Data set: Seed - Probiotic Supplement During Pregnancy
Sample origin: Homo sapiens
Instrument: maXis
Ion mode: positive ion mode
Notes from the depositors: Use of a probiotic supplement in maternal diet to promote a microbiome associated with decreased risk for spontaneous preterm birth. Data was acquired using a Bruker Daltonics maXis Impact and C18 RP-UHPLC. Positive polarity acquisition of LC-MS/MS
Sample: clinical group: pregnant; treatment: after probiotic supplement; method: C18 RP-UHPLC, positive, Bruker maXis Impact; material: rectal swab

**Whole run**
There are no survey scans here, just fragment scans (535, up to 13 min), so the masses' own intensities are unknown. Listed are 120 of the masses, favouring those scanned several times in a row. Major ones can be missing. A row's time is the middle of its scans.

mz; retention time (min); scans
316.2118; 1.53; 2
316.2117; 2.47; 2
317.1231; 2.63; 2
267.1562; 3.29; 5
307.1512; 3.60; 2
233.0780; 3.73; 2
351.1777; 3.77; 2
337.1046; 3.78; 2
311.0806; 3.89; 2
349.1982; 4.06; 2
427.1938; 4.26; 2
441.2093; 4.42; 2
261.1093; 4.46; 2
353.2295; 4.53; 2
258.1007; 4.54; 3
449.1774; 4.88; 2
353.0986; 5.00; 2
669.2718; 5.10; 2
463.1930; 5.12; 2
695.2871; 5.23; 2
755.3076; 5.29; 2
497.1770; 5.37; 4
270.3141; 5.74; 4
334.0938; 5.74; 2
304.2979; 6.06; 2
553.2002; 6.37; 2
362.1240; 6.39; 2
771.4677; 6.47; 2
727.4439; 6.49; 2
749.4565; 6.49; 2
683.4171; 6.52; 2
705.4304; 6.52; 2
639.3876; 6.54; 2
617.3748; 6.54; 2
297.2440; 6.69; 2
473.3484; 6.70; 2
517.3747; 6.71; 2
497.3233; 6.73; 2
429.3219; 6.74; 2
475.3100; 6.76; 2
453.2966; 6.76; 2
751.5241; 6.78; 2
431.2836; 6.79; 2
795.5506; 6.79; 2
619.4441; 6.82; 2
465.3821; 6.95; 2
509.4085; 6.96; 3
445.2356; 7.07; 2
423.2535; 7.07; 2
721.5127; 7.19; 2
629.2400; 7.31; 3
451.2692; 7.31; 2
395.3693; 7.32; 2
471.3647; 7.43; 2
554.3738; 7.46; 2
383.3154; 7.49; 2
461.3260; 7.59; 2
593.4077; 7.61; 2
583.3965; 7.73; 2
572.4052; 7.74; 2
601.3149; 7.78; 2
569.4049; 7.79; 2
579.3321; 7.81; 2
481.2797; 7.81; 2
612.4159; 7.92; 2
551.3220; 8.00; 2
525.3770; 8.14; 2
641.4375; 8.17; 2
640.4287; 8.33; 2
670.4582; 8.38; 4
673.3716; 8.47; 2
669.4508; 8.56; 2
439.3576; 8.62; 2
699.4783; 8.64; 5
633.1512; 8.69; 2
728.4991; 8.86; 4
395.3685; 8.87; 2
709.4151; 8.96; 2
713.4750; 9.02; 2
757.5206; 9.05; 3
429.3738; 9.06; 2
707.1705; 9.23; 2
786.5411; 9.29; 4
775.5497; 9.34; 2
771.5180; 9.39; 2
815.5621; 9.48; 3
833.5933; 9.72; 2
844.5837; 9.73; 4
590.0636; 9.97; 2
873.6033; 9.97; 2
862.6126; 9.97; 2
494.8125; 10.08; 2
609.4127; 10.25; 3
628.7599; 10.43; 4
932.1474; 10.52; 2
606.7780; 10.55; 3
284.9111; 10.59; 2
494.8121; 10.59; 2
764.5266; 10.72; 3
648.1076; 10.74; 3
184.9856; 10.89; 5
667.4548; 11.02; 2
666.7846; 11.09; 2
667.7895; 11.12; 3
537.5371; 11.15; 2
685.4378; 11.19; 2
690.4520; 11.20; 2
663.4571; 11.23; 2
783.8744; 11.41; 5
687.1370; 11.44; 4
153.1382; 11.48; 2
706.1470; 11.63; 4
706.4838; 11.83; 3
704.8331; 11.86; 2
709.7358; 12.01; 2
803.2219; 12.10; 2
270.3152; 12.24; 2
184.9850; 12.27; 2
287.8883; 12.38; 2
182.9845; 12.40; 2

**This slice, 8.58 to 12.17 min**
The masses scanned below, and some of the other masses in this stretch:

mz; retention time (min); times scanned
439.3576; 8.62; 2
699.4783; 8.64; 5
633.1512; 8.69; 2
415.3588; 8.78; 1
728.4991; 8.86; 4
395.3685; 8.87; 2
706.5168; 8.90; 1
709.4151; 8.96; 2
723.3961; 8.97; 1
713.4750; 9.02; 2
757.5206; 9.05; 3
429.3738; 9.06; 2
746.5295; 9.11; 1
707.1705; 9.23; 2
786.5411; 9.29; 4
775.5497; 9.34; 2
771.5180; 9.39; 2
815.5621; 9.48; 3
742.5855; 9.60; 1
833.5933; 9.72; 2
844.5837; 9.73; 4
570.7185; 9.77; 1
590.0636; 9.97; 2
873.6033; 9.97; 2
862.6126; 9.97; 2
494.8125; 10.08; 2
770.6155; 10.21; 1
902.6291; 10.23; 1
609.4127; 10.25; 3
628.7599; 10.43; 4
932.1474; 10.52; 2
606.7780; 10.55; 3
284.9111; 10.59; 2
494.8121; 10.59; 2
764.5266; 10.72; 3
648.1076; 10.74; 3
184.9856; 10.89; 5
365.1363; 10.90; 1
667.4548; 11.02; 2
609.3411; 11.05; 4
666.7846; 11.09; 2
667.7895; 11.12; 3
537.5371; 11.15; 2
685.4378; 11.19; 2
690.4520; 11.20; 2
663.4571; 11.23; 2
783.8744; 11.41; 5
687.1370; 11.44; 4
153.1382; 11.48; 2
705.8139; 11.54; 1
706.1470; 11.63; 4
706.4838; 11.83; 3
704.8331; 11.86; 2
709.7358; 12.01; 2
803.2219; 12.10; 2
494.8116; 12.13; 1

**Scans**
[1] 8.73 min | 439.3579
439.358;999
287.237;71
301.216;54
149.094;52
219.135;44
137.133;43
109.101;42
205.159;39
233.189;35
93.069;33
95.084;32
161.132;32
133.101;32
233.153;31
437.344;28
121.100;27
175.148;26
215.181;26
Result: C30H47O2+; most likely C30H46O2 as [M+H]+. No structure assigned.
Peaks:
m/z 93.069 C7H9+
m/z 95.084 C7H11+
m/z 109.101 C8H13+
m/z 121.100 C9H13+
m/z 133.101 C10H13+
m/z 137.133 C10H17+
m/z 149.094 C10H13O+
m/z 161.132 C12H17+
m/z 175.148 C13H19+
m/z 205.159 C14H21O+
m/z 215.181 C16H23+
m/z 233.153 C15H21O2+
m/z 233.189 C16H25O+
m/z 287.237 C20H31O+
m/z 301.216 C20H29O2+
m/z 439.358 C30H47O2+ (precursor)

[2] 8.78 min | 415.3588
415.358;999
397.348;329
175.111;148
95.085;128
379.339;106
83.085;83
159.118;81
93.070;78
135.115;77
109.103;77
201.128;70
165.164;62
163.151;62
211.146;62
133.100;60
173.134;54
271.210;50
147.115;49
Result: C28H47O2+; most likely C28H46O2 as [M+H]+. No structure assigned. Likely class: Steroids and steroid derivatives.
Ranked candidates for C28H46O2 [M+H]+:
CC(CCCC(C)(C)C)C1CCC2C3C(=O)C=C4CC(O)CCC4(C)C3CCC12C: 0.08
CC(C)C(C)CCC(C)C1CCC2C3CCC45OC4C(=O)CCC5(C)C3CCC12C: 0.08
7-Ketocampesterol, CC(C)C(C)CCC(C)C1CCC2C3C(=O)C=C4CC(O)CCC4(C)C3CCC12C: 0.04
other: 0.80
Peaks:
m/z 83.085 C6H11+
m/z 93.070 C7H9+
m/z 95.085 C7H11+
m/z 109.103 C8H13+
m/z 133.100 C10H13+
m/z 135.115 C10H15+
m/z 147.115 C11H15+
m/z 159.118 C12H15+
m/z 165.164 C12H21+
m/z 173.134 C13H17+
m/z 175.111 C12H15O+
m/z 201.128 C14H17O+
m/z 379.339 C28H43+
m/z 397.348 C28H45O+
m/z 415.358 C28H47O2+ (precursor)

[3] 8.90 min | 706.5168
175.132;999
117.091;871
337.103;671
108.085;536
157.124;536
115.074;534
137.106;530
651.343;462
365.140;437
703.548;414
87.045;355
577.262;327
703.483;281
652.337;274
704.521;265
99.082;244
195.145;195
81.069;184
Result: Small ions: 157.124 C9H17O2+, 87.045 C4H7O2+.

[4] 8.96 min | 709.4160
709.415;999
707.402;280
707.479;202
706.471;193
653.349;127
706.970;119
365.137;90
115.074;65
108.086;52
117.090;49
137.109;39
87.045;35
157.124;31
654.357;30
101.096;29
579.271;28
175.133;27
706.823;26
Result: Neutral losses: C4H8 to 653.349. Small ions: 137.109 C8H13N2+, 87.045 C4H7O2+.

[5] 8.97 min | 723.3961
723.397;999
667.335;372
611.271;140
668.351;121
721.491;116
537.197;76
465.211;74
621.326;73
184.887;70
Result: Neutral losses: C4H8 to 667.335. Tentative formulas, best first: C38H59O13+ 0.13.

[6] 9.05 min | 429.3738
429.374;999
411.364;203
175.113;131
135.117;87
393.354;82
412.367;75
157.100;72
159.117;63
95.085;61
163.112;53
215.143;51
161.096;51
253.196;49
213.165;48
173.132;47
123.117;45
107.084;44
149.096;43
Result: C29H49O2+; most likely C29H48O2 as [M+H]+. No structure assigned.
Ranked candidates for C29H48O2 [M+H]+:
CCC(CCC(C)C1CCC2C3C(=O)C=C4CC(O)CCC4(C)C3CCC12C)C(C)C: 0.06
Stigmastane-3,6-dione, CCC(CCC(C)C1CCC2C3CC(=O)C4CC(=O)CCC4(C)C3CCC12C)C(C)C: 0.05
other: 0.89
Peaks:
m/z 95.085 C7H11+
m/z 107.084 C8H11+
m/z 123.117 C9H15+
m/z 135.117 C10H15+
m/z 149.096 C10H13O+
m/z 157.100 C12H13+
m/z 159.117 C12H15+
m/z 161.096 C11H13O+
m/z 163.112 C11H15O+
m/z 173.132 C13H17+
m/z 175.113 C12H15O+
m/z 213.165 C16H21+
m/z 215.143 C15H19O+
m/z 393.354 C29H45+
m/z 411.364 C29H47O+
m/z 429.374 C29H49O2+ (precursor)

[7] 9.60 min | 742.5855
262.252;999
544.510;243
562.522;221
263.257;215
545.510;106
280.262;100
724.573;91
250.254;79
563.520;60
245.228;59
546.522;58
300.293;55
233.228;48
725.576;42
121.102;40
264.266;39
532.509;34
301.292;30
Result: C42H80NO9+; most likely C42H79NO9 as [M+H]+. No structure assigned. Likely class: Sphingolipids.
Peaks:
m/z 233.228 C17H29+
m/z 245.228 C18H29+
m/z 250.254 C17H32N+
m/z 262.252 C18H32N+
m/z 280.262 C18H34NO+
m/z 300.293 C18H38NO2+
m/z 544.510 C36H66NO2+
m/z 546.522 C36H68NO2+
m/z 562.522 C36H68NO3+
m/z 563.520 C40H67O+
m/z 724.573 C42H78NO8+

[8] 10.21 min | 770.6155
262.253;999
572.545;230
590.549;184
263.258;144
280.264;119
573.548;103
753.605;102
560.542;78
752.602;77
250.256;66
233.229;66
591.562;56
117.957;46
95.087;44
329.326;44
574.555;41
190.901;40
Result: [M+H]+ of HexCer 38:2;O3, C44H83NO9.
Peaks:
m/z 95.087 C7H11+
m/z 233.229 C17H29+
m/z 250.256 C17H32N+
m/z 262.253 C18H32N+
m/z 280.264 C18H34NO+
m/z 560.542 C37H70NO2+
m/z 572.545 C38H70NO2+
m/z 574.555 C38H72NO2+
m/z 590.549 C38H72NO3+
m/z 752.602 C44H82NO8+

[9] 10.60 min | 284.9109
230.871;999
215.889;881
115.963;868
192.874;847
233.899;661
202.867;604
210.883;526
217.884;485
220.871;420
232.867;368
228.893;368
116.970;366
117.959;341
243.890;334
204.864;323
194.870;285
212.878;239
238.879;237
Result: Reads as inorganic or metal-containing ion.

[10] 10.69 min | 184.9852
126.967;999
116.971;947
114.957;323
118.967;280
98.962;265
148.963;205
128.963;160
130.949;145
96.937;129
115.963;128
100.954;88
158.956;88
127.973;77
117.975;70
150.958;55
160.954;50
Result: Reads as inorganic or metal-containing ion.

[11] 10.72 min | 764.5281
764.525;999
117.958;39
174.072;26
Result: Ion formula probably C43H75NO8P+. This scan alone may not settle the call.

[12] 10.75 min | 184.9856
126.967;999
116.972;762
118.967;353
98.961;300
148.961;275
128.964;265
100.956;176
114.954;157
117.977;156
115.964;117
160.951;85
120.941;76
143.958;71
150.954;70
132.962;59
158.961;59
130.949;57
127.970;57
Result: Reads as inorganic or metal-containing ion.

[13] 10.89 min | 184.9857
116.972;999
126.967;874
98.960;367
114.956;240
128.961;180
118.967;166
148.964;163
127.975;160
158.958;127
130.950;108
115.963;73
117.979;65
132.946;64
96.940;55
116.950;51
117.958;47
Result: Reads as inorganic or metal-containing ion.

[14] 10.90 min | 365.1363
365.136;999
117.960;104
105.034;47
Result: Ion formula probably C20H22NaO5+. This scan alone may not settle the call.

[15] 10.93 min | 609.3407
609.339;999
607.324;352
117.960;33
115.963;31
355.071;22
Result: Reads as siloxane background ion. This scan alone may not settle the call.

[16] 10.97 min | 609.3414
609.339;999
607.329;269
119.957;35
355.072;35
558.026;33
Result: Ion formula probably C34H50NaO8+. This scan alone may not settle the call.

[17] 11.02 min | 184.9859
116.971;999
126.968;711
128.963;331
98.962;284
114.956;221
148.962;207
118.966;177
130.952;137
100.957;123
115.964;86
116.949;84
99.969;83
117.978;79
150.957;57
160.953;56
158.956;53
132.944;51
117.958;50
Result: Reads as inorganic or metal-containing ion.

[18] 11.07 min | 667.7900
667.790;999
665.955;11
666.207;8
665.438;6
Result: Reads as inorganic or metal-containing ion. This scan alone may not settle the call.

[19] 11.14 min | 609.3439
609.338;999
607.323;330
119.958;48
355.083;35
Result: Ion formula probably C34H50NaO8+. This scan alone may not settle the call.

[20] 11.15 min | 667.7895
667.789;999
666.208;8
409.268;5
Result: Reads as inorganic or metal-containing ion. This scan alone may not settle the call.

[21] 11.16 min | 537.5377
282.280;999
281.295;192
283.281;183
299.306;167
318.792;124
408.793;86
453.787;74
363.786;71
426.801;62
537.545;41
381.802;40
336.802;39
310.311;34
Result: Tentatively N-[2-(hexadecanoylamino)ethyl]hexadecanamide, CCCCCCCCCCCCCCCC(=O)NCCNC(=O)CCCCCCCCCCCCCCC or a related isomer (C34H68N2O2, [M+H]+).
Peaks:
m/z 281.295 C18H37N2+
m/z 282.280 C18H36NO+
m/z 299.306 C18H39N2O+

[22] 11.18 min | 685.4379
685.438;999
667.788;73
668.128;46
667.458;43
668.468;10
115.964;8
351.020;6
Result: Ion formula C42H63NaO4P+; adduct and structure open. This ion alone may not settle the call.

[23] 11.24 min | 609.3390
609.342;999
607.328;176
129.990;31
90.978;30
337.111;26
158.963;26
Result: Ion formula probably C34H50NaO8+. This scan alone may not settle the call.

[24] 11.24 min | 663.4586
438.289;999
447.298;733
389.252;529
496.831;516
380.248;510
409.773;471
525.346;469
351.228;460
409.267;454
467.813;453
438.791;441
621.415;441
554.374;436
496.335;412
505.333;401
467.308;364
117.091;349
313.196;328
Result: Ion formula C42H64O4P+; adduct and structure open. This scan alone may not settle the call.

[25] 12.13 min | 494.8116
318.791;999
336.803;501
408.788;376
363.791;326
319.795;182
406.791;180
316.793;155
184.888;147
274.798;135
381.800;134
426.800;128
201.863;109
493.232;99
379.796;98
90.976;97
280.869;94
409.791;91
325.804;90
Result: Reads as inorganic or metal-containing ion.

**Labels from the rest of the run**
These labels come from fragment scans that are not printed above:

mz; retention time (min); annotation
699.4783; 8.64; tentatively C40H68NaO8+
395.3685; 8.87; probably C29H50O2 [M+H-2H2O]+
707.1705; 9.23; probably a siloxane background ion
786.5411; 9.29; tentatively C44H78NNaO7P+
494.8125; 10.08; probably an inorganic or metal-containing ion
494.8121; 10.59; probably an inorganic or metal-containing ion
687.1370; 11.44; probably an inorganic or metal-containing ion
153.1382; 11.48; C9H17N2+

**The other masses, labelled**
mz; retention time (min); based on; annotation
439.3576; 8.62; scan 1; probably C30H46O2 [M+H]+
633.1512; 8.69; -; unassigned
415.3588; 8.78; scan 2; probably C28H46O2 [M+H]+
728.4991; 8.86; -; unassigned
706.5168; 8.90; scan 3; unassigned
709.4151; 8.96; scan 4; unassigned
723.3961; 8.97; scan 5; unassigned
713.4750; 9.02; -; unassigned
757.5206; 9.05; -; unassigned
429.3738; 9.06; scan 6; probably C29H48O2 [M+H]+
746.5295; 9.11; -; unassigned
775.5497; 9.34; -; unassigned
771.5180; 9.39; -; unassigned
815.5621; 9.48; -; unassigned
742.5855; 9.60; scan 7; probably C42H79NO9 [M+H]+
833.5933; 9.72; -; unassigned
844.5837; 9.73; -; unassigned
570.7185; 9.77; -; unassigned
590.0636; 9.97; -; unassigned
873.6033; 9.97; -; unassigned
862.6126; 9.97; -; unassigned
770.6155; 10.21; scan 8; HexCer 38:2;O3, C44H83NO9 [M+H]+
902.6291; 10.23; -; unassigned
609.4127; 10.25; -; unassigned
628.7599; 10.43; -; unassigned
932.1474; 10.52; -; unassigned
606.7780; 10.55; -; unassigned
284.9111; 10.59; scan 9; probably an inorganic or metal-containing ion
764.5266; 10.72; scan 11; tentatively C43H75NO8P+
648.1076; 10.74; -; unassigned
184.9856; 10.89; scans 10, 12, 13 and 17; probably an inorganic or metal-containing ion
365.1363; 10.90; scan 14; tentatively C20H22NaO5+
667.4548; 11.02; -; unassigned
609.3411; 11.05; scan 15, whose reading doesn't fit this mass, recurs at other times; unassigned (perhaps background, or a peak's tail)
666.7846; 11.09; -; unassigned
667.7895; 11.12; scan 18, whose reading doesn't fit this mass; unassigned
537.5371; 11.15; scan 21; tentatively N-[2-(hexadecanoylamino)ethyl]hexadecanamide or an isomer, C34H68N2O2 [M+H]+, usually a lab contaminant
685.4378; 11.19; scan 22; probably C42H63NaO4P+
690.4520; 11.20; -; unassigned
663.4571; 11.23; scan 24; probably C42H64O4P+
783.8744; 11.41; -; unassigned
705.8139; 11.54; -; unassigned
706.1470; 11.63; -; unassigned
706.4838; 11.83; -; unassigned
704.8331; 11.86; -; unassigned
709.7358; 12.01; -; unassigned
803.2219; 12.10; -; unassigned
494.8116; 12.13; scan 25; probably an inorganic or metal-containing ion